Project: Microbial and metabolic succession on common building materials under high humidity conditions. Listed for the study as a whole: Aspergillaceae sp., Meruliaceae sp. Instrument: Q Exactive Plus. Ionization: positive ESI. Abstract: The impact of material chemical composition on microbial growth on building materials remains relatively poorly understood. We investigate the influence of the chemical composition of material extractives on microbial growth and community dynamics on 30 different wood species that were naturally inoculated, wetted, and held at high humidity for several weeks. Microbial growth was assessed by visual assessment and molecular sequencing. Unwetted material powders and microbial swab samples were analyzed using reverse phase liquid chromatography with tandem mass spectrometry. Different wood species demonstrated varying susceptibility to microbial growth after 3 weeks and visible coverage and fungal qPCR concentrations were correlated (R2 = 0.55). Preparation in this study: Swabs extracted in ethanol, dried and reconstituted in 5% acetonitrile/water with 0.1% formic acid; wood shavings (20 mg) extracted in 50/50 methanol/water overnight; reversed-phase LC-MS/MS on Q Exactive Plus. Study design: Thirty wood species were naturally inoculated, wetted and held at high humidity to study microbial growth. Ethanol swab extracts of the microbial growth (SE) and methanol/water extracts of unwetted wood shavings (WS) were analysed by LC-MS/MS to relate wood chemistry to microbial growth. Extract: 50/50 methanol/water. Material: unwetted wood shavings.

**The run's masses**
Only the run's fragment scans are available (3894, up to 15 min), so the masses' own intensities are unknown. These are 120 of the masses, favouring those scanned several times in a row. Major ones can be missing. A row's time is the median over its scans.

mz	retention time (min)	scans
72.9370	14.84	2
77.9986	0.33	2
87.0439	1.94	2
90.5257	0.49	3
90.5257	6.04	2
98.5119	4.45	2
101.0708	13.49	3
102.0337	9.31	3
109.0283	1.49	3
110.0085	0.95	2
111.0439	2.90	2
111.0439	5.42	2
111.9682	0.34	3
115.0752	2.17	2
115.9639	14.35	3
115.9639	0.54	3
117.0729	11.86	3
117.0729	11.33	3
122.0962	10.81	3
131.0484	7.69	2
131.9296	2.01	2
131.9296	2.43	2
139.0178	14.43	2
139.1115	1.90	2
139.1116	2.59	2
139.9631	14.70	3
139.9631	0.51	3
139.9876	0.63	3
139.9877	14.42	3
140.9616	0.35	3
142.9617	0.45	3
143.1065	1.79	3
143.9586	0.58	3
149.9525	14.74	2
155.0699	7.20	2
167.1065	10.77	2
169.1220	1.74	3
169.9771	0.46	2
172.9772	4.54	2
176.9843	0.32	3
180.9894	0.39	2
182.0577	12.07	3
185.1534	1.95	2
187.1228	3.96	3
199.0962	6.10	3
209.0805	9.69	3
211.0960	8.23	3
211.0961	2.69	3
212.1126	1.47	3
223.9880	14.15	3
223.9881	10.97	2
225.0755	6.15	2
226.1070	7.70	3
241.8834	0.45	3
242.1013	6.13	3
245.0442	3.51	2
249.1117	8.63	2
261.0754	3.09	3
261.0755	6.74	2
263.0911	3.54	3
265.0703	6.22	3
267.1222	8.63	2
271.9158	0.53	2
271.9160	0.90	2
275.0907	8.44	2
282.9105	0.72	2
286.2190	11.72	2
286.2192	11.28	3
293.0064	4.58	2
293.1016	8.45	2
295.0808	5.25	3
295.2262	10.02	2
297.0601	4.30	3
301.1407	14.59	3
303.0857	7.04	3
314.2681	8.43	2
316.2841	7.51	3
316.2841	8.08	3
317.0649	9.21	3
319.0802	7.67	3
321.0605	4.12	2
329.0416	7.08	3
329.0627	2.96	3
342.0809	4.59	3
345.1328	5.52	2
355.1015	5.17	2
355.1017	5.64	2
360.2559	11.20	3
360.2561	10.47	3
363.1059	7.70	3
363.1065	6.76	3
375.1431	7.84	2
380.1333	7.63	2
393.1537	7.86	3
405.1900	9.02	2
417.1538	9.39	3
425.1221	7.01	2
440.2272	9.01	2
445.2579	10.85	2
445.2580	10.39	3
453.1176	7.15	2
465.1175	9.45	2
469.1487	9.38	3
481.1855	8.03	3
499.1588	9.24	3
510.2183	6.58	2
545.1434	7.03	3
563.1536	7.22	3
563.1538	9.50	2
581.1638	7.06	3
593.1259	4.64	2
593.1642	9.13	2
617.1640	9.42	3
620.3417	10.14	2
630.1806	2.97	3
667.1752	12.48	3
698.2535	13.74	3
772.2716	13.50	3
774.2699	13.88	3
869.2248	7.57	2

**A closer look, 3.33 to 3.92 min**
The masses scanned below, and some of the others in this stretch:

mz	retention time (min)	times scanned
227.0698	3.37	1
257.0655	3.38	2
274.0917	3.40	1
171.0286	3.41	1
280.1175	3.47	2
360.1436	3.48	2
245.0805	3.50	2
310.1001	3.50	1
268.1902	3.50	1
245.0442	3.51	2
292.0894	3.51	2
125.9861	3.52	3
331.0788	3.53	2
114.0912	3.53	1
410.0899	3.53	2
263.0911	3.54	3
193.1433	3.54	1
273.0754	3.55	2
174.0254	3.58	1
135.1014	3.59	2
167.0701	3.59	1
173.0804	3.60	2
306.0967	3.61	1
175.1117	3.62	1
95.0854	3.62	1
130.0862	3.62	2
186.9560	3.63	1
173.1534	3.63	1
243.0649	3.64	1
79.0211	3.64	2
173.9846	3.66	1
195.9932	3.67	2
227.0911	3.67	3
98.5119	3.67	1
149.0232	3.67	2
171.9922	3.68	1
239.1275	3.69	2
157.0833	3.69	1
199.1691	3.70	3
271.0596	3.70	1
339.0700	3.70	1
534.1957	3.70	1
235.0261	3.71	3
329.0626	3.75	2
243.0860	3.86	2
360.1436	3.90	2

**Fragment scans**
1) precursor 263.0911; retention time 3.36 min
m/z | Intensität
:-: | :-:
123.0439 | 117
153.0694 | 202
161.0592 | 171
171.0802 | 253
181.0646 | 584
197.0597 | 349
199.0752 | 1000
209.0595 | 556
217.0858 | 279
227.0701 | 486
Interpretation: Composition C14H15O5+; not identified further.
Annotated peaks: 123.0439 C7H7O2+ loss of C7H8O3; 153.0694 C12H9+ loss of C2H6O5; 161.0592 C10H9O2+ loss of C4H6O3; 171.0802 C12H11O+ loss of C2H4O4; 181.0646 C13H9O+; 197.0597 C13H9O2+; 199.0752 C13H11O2+ loss of CH2O2 + H2O; 209.0595 C14H9O2+ loss of 3 H2O; 217.0858 C13H13O3+ loss of CH2O2; 227.0701 C14H11O3+ loss of 2 H2O

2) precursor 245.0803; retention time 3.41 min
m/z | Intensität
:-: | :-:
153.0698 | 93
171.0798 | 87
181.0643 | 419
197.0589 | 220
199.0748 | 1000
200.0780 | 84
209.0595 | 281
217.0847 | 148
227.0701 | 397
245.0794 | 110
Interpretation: Composition C14H13O4+; not identified further. Possibly formed in the source.
Annotated peaks: 153.0698 C12H9+ loss of C2H4O4; 171.0798 C12H11O+ loss of C2H2O3; 181.0643 C13H9O+ loss of CH2O2 + H2O; 197.0589 C13H9O2+ loss of CH4O2; 199.0748 C13H11O2+ loss of CH2O2; 209.0595 C14H9O2+ loss of 2 H2O; 217.0847 C13H13O3+ loss of CO; 227.0701 C14H11O3+ loss of H2O; 245.0794 C14H13O4+ precursor

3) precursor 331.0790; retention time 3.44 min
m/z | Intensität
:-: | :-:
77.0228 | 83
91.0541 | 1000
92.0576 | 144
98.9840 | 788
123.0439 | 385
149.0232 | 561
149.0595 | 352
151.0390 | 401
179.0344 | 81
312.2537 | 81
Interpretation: Tentative composition C17H15O7+. A better scan would help confirm this.
Annotated peaks: 77.0228 C2H5O3+; 91.0541 C7H7+; 123.0439 C7H7O2+; 149.0232 C8H5O3+ loss of C9H10O4; 149.0595 C9H9O2+ loss of C8H6O5; 151.0390 C8H7O3+ loss of C9H8O4; 179.0344 C9H7O4+ loss of C8H8O3

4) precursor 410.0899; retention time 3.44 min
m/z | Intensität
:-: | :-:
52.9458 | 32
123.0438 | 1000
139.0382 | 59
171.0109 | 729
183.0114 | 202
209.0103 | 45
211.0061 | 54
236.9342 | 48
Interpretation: Tentative composition C18H20NO8S+. Class: Flavonoids.
Annotated peaks: 123.0438 C7H7O2+; 139.0382 C7H7O3+; 171.0109 C7H7O3S+; 183.0114 C8H7O3S+; 211.0061 C9H7O4S+ loss of C9H13NO4

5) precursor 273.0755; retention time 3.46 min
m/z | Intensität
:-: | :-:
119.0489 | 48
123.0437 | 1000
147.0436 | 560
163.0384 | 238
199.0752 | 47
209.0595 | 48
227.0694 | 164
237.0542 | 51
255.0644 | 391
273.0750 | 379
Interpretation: Ion C15H13O5+, likely [M+H]+ of C15H12O5; structure open.
Annotated peaks: 119.0489 C8H7O+ loss of C7H6O4; 123.0437 C7H7O2+ loss of C8H6O3; 147.0436 C9H7O2+ loss of C6H6O3; 163.0384 C9H7O3+ loss of C6H6O2; 199.0752 C13H11O2+ loss of C2H2O3; 209.0595 C14H9O2+ loss of CH2O2 + H2O; 227.0694 C14H11O3+ loss of CH2O2; 237.0542 C15H9O3+ loss of 2 H2O; 255.0644 C15H11O4+ loss of H2O; 273.0750 C15H13O5+ precursor

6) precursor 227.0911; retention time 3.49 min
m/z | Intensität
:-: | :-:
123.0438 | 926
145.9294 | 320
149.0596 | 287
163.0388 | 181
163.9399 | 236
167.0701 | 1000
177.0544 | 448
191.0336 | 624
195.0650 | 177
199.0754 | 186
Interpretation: Ion C11H15O5+, likely [M+H]+ of C11H14O5; structure open.
Annotated peaks: 123.0438 C7H7O2+ loss of C4H8O3; 149.0596 C9H9O2+ loss of C2H6O3; 163.0388 C9H7O3+; 167.0701 C9H11O3+ loss of C2H4O2; 177.0544 C10H9O3+; 195.0650 C10H11O4+ loss of CH4O

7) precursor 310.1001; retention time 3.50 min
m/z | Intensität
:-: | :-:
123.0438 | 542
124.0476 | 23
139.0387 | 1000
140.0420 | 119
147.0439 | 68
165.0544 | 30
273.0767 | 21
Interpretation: Low-mass fragments fit 139.0387 C7H7O3+, 123.0438 C7H7O2+. Formula: undetermined. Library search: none.

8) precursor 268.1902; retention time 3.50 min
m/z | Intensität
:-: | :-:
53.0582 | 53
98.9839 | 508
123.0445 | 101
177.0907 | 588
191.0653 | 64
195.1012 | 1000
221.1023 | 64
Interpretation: Composition C15H26NO3+; not identified further.
Annotated peaks: 123.0445 C7H7O2+ loss of C8H19NO; 195.1012 C11H15O3+ loss of C4H11N

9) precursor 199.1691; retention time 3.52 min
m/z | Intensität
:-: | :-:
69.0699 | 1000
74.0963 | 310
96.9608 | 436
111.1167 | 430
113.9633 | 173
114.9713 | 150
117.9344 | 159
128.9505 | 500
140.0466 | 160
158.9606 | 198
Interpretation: Ion C12H23O2+, likely [M+H]+ of C12H22O2; structure open. Much of the strong signal is not assigned to this ion.

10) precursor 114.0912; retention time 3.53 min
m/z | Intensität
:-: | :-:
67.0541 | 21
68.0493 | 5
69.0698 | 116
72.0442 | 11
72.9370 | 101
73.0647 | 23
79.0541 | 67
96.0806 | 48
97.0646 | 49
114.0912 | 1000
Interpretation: Composition C6H12NO+; not identified further.
Annotated peaks: 67.0541 C5H7+ loss of CH5NO; 68.0493 C4H6N+ loss of C2H6O; 69.0698 C5H9+ loss of CH3NO; 72.0442 C3H6NO+ loss of C3H6; 73.0647 C4H9O+ loss of C2H3N; 79.0541 C6H7+ loss of H2O + NH3; 96.0806 C6H10N+ loss of H2O; 97.0646 C6H9O+ loss of NH3; 114.0912 C6H12NO+ precursor

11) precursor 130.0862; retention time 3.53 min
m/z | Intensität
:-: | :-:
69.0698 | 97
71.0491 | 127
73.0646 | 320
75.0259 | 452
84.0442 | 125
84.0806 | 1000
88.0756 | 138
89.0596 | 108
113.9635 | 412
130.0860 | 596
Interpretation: Ion C6H12NO2+, likely [M+H]+ of C6H11NO2; structure open.
Annotated peaks: 69.0698 C5H9+ loss of CH3NO2; 71.0491 C4H7O+ loss of C2H5NO; 73.0646 C4H9O+ loss of C2H3NO; 84.0442 C4H6NO+ loss of C2H6O; 84.0806 C5H10N+ loss of CH2O2; 88.0756 C4H10NO+ loss of C2H2O; 89.0596 C4H9O2+ loss of C2H3N; 130.0860 C6H12NO2+ precursor

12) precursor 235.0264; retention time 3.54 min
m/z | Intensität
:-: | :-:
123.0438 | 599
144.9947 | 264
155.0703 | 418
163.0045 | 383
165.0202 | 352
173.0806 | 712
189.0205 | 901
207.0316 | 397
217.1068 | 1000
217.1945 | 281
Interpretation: Mass differences fit CO to 207.0316, CH2O2 to 189.0205, SO3 to 155.0703. Low-mass fragments fit 155.0703 C8H11O3+, 123.0438 C7H7O2+. Formula: undetermined. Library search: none.

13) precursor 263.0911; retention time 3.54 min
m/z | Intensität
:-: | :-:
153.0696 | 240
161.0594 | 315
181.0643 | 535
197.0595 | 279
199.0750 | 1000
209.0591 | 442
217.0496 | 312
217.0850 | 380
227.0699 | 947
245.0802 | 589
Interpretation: Composition C14H15O5+; not identified further.
Annotated peaks: 153.0696 C12H9+ loss of C2H6O5; 161.0594 C10H9O2+ loss of C4H6O3; 181.0643 C13H9O+; 197.0595 C13H9O2+; 199.0750 C13H11O2+ loss of CH2O2 + H2O; 209.0591 C14H9O2+ loss of 3 H2O; 217.0496 C12H9O4+ loss of C2H6O; 217.0850 C13H13O3+ loss of CH2O2; 227.0699 C14H11O3+ loss of 2 H2O; 245.0802 C14H13O4+ loss of H2O

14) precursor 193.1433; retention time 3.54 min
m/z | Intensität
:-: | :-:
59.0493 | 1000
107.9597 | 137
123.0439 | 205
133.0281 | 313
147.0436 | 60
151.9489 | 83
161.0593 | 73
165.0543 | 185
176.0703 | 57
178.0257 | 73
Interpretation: Ion C9H21O4+, likely [M+H]+ of C9H20O4; structure open. Class: Organooxygen compounds.
Chance of each structure for C9H20O4 [M+H]+: 2-[2-(2-hydroxypropoxy)propoxy]propan-1-ol, CC(O)COC(C)COC(C)CO 0.11; something else 0.89
Annotated peaks: 59.0493 C3H7O+ loss of C6H14O3

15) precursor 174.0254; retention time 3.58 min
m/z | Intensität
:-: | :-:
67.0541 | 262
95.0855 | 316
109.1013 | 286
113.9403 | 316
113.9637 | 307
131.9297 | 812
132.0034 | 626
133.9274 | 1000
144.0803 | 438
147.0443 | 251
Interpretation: Formula: undetermined. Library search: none.

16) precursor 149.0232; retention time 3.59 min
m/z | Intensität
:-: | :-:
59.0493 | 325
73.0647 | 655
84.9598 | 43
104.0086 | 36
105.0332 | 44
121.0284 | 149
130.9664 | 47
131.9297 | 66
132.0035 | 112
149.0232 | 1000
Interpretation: Tentative composition C8H5O3+. Possibly formed in the source.

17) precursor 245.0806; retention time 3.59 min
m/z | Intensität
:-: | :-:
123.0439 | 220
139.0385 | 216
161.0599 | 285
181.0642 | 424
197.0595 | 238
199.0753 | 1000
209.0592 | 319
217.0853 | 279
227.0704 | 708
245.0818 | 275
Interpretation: Composition C14H13O4+; not identified further. Possibly formed in the source.
Annotated peaks: 123.0439 C7H7O2+ loss of C7H6O2; 139.0385 C7H7O3+ loss of C7H6O; 161.0599 C10H9O2+ loss of C4H4O2; 181.0642 C13H9O+ loss of CH2O2 + H2O; 197.0595 C13H9O2+ loss of CH4O2; 199.0753 C13H11O2+ loss of CH2O2; 209.0592 C14H9O2+ loss of 2 H2O; 217.0853 C13H13O3+ loss of CO; 227.0704 C14H11O3+ loss of H2O; 245.0818 C14H13O4+ precursor

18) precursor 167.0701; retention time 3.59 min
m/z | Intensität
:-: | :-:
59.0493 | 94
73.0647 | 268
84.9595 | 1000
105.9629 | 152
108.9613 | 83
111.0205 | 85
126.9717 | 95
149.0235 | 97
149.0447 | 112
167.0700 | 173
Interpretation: Ion C9H11O3+, likely [M+H]+ of C9H10O3; structure open. Much of the strong signal is not assigned to this ion.

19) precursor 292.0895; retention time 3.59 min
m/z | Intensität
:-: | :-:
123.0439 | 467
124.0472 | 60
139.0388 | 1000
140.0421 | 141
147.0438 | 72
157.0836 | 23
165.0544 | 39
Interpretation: Low-mass fragments fit 139.0388 C7H7O3+, 123.0439 C7H7O2+. Formula: undetermined. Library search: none.

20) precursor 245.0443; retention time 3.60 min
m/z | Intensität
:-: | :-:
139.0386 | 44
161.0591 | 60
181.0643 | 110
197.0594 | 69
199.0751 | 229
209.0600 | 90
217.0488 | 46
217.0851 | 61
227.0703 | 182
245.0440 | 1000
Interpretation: Ion C13H9O5+, likely [M+H]+ of C13H8O5; structure open.

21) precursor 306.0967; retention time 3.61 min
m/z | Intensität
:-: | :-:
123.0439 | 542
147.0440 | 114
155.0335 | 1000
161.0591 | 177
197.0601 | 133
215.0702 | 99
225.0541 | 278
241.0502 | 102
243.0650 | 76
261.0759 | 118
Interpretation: Tentative composition C15H16NO6+.
Annotated peaks: 123.0439 C7H7O2+ loss of C8H9NO4; 147.0440 C9H7O2+ loss of C6H9NO4; 155.0335 C7H7O4+ loss of C8H9NO2; 161.0591 C10H9O2+ loss of C5H7NO4; 197.0601 C13H9O2+ loss of C2H7NO4; 215.0702 C13H11O3+ loss of C2H5NO3; 225.0541 C14H9O3+; 241.0502 C14H9O4+; 243.0650 C14H11O4+ loss of CH5NO2; 261.0759 C14H13O5+ loss of CH3NO

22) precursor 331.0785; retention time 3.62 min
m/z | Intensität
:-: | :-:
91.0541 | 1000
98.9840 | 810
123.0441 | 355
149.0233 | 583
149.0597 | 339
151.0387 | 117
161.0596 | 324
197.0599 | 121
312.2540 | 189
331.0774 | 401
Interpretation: Composition C15H16NaO7+; not identified further. This ion alone may not settle the call.
Annotated peaks: 91.0541 C7H7+; 123.0441 C7H7O2+; 149.0233 C8H5O3+ loss of C7H11NaO4; 149.0597 C9H9O2+ loss of C6H7NaO5; 151.0387 C8H7O3+ loss of C7H9NaO4; 161.0596 C10H9O2+ loss of C5H7NaO5; 197.0599 C13H9O2+; 331.0774 C15H16NaO7+ precursor

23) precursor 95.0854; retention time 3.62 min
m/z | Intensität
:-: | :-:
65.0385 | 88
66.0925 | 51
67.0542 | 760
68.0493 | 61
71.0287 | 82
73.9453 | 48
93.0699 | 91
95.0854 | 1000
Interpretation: Composition C7H11+; not identified further.
Annotated peaks: 65.0385 C5H5+ loss of C2H6; 67.0542 C5H7+ loss of C2H4; 95.0854 C7H11+ precursor

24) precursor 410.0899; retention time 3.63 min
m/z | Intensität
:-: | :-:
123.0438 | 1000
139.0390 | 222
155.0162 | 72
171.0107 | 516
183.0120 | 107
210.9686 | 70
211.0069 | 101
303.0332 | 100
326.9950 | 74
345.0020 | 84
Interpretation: Tentative composition C18H20NO8S+.
Annotated peaks: 123.0438 C7H7O2+; 139.0390 C7H7O3+; 155.0162 C7H7O2S+; 171.0107 C7H7O3S+

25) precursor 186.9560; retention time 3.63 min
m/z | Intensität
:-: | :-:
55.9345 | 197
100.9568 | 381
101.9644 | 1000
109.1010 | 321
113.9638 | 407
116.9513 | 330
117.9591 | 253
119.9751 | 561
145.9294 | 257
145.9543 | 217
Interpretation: Reads as inorganic or metal-containing ion.

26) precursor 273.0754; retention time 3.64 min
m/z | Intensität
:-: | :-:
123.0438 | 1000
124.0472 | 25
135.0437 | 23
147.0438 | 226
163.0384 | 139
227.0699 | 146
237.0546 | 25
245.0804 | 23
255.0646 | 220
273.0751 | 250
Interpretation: Ion C15H13O5+, likely [M+H]+ of C15H12O5; structure open.
Annotated peaks: 123.0438 C7H7O2+ loss of C8H6O3; 147.0438 C9H7O2+ loss of C6H6O3; 163.0384 C9H7O3+ loss of C6H6O2; 227.0699 C14H11O3+ loss of CH2O2; 255.0646 C15H11O4+ loss of H2O; 273.0751 C15H13O5+ precursor

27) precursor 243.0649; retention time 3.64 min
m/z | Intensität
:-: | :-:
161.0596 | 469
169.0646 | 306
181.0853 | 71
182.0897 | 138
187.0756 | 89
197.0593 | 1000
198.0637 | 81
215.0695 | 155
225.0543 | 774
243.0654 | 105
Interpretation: Composition C14H11O4+; not identified further. Possibly formed in the source.
Annotated peaks: 161.0596 C10H9O2+ loss of C4H2O2; 169.0646 C12H9O+ loss of C2H2O3; 187.0756 C12H11O2+ loss of C2O2; 197.0593 C13H9O2+ loss of CH2O2; 215.0695 C13H11O3+ loss of CO; 225.0543 C14H9O3+ loss of H2O; 243.0654 C14H11O4+ precursor

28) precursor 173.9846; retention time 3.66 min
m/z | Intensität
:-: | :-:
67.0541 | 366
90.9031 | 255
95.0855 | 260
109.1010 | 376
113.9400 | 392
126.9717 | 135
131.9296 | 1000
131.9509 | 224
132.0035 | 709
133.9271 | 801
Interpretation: Reads as inorganic or metal-containing ion.

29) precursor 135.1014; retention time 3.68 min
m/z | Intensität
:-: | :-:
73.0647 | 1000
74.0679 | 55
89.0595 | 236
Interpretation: Likely 2-(2-Ethoxyethoxy)ethanol, CCOCCOCCO (C6H14O3, [M+H]+). Class: Organooxygen compounds.
Chance of each structure for C6H14O3 [M+H]+: 2-(2-Ethoxyethoxy)ethanol, CCOCCOCCO 0.80; something else 0.20
Annotated peaks: 73.0647 C4H9O+ from *CCOCC; 89.0595 C4H9O2+ loss of C2H6O

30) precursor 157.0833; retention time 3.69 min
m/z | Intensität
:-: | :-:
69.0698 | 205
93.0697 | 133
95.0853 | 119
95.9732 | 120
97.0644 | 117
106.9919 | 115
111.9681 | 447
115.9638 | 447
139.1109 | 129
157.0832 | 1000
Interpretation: Tentative composition C6H14NaO3+. This ion alone may not settle the call. Much of the strong signal is not assigned to this ion.

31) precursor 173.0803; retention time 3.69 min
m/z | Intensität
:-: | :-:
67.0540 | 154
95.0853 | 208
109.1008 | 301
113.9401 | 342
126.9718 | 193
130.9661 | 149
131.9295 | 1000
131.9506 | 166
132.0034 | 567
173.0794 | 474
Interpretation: Tentative composition C8H13O4+. Possibly formed in the source. Much of the strong signal is not assigned to this ion.

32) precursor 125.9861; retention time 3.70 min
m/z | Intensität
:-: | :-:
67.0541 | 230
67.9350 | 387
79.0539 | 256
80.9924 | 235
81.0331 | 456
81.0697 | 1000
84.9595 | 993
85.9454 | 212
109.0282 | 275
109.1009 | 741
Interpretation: Formula: undetermined. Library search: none.

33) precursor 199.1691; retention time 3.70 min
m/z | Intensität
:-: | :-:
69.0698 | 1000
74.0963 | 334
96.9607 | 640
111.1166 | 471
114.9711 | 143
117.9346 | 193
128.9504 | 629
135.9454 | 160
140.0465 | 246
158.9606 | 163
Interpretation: Ion C12H23O2+, likely [M+H]+ of C12H22O2; structure open. Much of the strong signal is not assigned to this ion.

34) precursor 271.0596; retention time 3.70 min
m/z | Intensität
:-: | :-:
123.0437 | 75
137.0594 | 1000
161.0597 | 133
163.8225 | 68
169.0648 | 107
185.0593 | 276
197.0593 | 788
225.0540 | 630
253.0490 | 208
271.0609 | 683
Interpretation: Composition C15H11O5+; not identified further.
Annotated peaks: 123.0437 C7H7O2+ loss of C8H4O3; 169.0648 C12H9O+ loss of C3H2O4; 185.0593 C12H9O2+ loss of C3H2O3; 197.0593 C13H9O2+ loss of C2H2O3; 225.0540 C14H9O3+ loss of CH2O2; 253.0490 C15H9O4+ loss of H2O; 271.0609 C15H11O5+ precursor

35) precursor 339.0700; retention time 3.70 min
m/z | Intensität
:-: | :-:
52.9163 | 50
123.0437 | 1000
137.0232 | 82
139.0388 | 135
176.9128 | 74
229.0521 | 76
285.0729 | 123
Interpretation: Tentative composition C15H15O9+. This ion alone may not settle the call.
Annotated peaks: 123.0437 C7H7O2+; 137.0232 C7H5O3+; 139.0388 C7H7O3+

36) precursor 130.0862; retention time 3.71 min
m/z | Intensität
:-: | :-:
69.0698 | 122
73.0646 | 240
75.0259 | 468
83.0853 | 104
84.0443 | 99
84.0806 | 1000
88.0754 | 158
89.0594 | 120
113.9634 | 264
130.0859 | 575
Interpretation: Ion C6H12NO2+, likely [M+H]+ of C6H11NO2; structure open.
Annotated peaks: 69.0698 C5H9+ loss of CH3NO2; 73.0646 C4H9O+ loss of C2H3NO; 84.0443 C4H6NO+ loss of C2H6O; 84.0806 C5H10N+ loss of CH2O2; 88.0754 C4H10NO+ loss of C2H2O; 89.0594 C4H9O2+ loss of C2H3N; 130.0859 C6H12NO2+ precursor

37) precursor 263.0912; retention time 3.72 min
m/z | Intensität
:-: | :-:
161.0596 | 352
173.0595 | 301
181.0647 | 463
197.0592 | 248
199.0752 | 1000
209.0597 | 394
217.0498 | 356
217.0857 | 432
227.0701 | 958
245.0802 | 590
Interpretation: Composition C14H15O5+; not identified further.
Annotated peaks: 161.0596 C10H9O2+ loss of C4H6O3; 173.0595 C11H9O2+ loss of C3H6O3; 181.0647 C13H9O+; 197.0592 C13H9O2+; 199.0752 C13H11O2+ loss of CH2O2 + H2O; 209.0597 C14H9O2+ loss of 3 H2O; 217.0498 C12H9O4+ loss of C2H6O; 217.0857 C13H13O3+ loss of CH2O2; 227.0701 C14H11O3+ loss of 2 H2O; 245.0802 C14H13O4+ loss of H2O

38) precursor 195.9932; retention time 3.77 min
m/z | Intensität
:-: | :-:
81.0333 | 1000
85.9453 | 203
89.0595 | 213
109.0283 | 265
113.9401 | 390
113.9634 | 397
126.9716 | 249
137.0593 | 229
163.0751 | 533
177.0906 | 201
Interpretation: Formula: undetermined. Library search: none.

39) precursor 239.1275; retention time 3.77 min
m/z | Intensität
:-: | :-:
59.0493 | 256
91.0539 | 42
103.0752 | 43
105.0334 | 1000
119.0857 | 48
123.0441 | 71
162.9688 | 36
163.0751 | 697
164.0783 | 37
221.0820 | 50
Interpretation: Ion C13H19O4+, likely [M+H]+ of C13H18O4; structure open.
Chance of each structure for C13H18O4 [M+H]+: 2-[2-(2-methoxyethoxy)ethoxy]-1-phenylethanone, COCCOCCOCC(=O)c1ccccc1 0.14; 1-(2-hydroxypropoxy)propan-2-yl benzoate, CC(O)COCC(C)OC(=O)c1ccccc1 0.09; something else 0.77
Annotated peaks: 59.0493 C3H7O+ loss of C10H12O3; 91.0539 C7H7+ loss of C6H12O4; 103.0752 C5H11O2+ loss of C8H8O2; 105.0334 C7H5O+ loss of C6H14O3; 119.0857 C9H11+ loss of C4H8O4; 123.0441 C7H7O2+ loss of C6H12O2; 163.0751 C10H11O2+ loss of C3H8O2

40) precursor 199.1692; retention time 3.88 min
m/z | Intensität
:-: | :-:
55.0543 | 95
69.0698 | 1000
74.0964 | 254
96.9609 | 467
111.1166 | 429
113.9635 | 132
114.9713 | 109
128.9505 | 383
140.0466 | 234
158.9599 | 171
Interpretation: Ion C12H23O2+, likely [M+H]+ of C12H22O2; structure open. Much of the strong signal is not assigned to this ion.

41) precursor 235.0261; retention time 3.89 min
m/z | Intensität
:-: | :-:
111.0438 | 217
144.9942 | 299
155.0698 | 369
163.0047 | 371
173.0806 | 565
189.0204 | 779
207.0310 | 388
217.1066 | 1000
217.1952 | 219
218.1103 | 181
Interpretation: Mass differences fit CO to 207.0310, CH2O2 to 189.0204, SO3 to 155.0698. Low-mass fragments fit 155.0698 C8H11O3+, 111.0438 C6H7O2+. Formula: undetermined. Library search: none.

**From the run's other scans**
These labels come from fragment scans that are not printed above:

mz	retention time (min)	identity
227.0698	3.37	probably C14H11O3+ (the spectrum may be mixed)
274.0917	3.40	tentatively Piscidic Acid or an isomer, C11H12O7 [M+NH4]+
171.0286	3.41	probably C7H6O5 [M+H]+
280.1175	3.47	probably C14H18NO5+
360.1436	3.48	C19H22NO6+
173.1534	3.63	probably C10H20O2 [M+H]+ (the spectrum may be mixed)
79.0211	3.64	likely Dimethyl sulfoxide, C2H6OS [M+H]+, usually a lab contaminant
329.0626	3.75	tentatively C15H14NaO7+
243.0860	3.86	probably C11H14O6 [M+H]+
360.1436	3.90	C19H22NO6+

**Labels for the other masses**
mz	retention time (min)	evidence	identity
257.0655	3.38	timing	probably [M+H]+ of the molecule that gives 274.0917 (tentatively Piscidic Acid or an isomer)
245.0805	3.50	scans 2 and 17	C14H13O4+
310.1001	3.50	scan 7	unknown
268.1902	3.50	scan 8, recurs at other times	C15H26NO3+ (perhaps background, or a peak's tail)
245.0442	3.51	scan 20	probably C13H8O5 [M+H]+
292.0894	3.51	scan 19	unknown
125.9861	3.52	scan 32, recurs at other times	unknown (perhaps background, or a peak's tail)
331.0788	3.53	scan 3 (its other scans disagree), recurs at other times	tentatively C17H15O7+ (perhaps background, or a peak's tail)
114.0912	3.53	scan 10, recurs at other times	C6H12NO+ (perhaps background, or a peak's tail)
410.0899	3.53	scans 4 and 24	tentatively C18H20NO8S+
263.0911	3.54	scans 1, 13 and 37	C14H15O5+
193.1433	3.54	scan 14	probably C9H20O4 [M+H]+
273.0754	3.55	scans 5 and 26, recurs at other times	probably C15H12O5 [M+H]+ (perhaps background, or a peak's tail)
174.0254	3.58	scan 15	unknown
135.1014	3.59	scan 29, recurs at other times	likely 2-(2-Ethoxyethoxy)ethanol, C6H14O3 [M+H]+, usually a lab contaminant (perhaps background, or a peak's tail)
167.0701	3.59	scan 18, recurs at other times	probably C9H10O3 [M+H]+ (the spectrum may be mixed) (perhaps background, or a peak's tail)
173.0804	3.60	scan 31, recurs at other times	tentatively C8H13O4+ (the spectrum may be mixed) (perhaps background, or a peak's tail)
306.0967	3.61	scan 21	tentatively C15H16NO6+
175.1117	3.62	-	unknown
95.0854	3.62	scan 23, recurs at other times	C7H11+ (perhaps background, or a peak's tail)
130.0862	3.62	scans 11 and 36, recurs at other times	probably C6H11NO2 [M+H]+ (perhaps background, or a peak's tail)
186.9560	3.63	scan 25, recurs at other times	probably an inorganic or metal-containing ion (perhaps background, or a peak's tail)
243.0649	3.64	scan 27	C14H11O4+
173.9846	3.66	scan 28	probably an inorganic or metal-containing ion
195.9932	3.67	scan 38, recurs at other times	unknown (perhaps background, or a peak's tail)
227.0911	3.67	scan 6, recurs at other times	probably C11H14O5 [M+H]+ (perhaps background, or a peak's tail)
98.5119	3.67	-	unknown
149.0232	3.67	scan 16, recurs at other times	tentatively C8H5O3+ (perhaps background, or a peak's tail)
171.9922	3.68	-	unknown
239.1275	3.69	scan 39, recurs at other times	probably C13H18O4 [M+H]+ (perhaps background, or a peak's tail)
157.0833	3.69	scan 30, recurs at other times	tentatively C6H14NaO3+ (the spectrum may be mixed) (perhaps background, or a peak's tail)
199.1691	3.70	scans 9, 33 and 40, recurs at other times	probably C12H22O2 [M+H]+ (the spectrum may be mixed) (perhaps background, or a peak's tail)
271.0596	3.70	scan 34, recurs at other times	C15H11O5+ (perhaps background, or a peak's tail)
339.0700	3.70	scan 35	tentatively C15H15O9+
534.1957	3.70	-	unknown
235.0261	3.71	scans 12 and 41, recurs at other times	unknown (perhaps background, or a peak's tail)

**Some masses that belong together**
- At 3.40 min, 2 masses probably come from one molecule, tentatively Piscidic Acid or an isomer (C11H12O7): 274.0917 [M+NH4]+ and 257.0655 [M+H]+.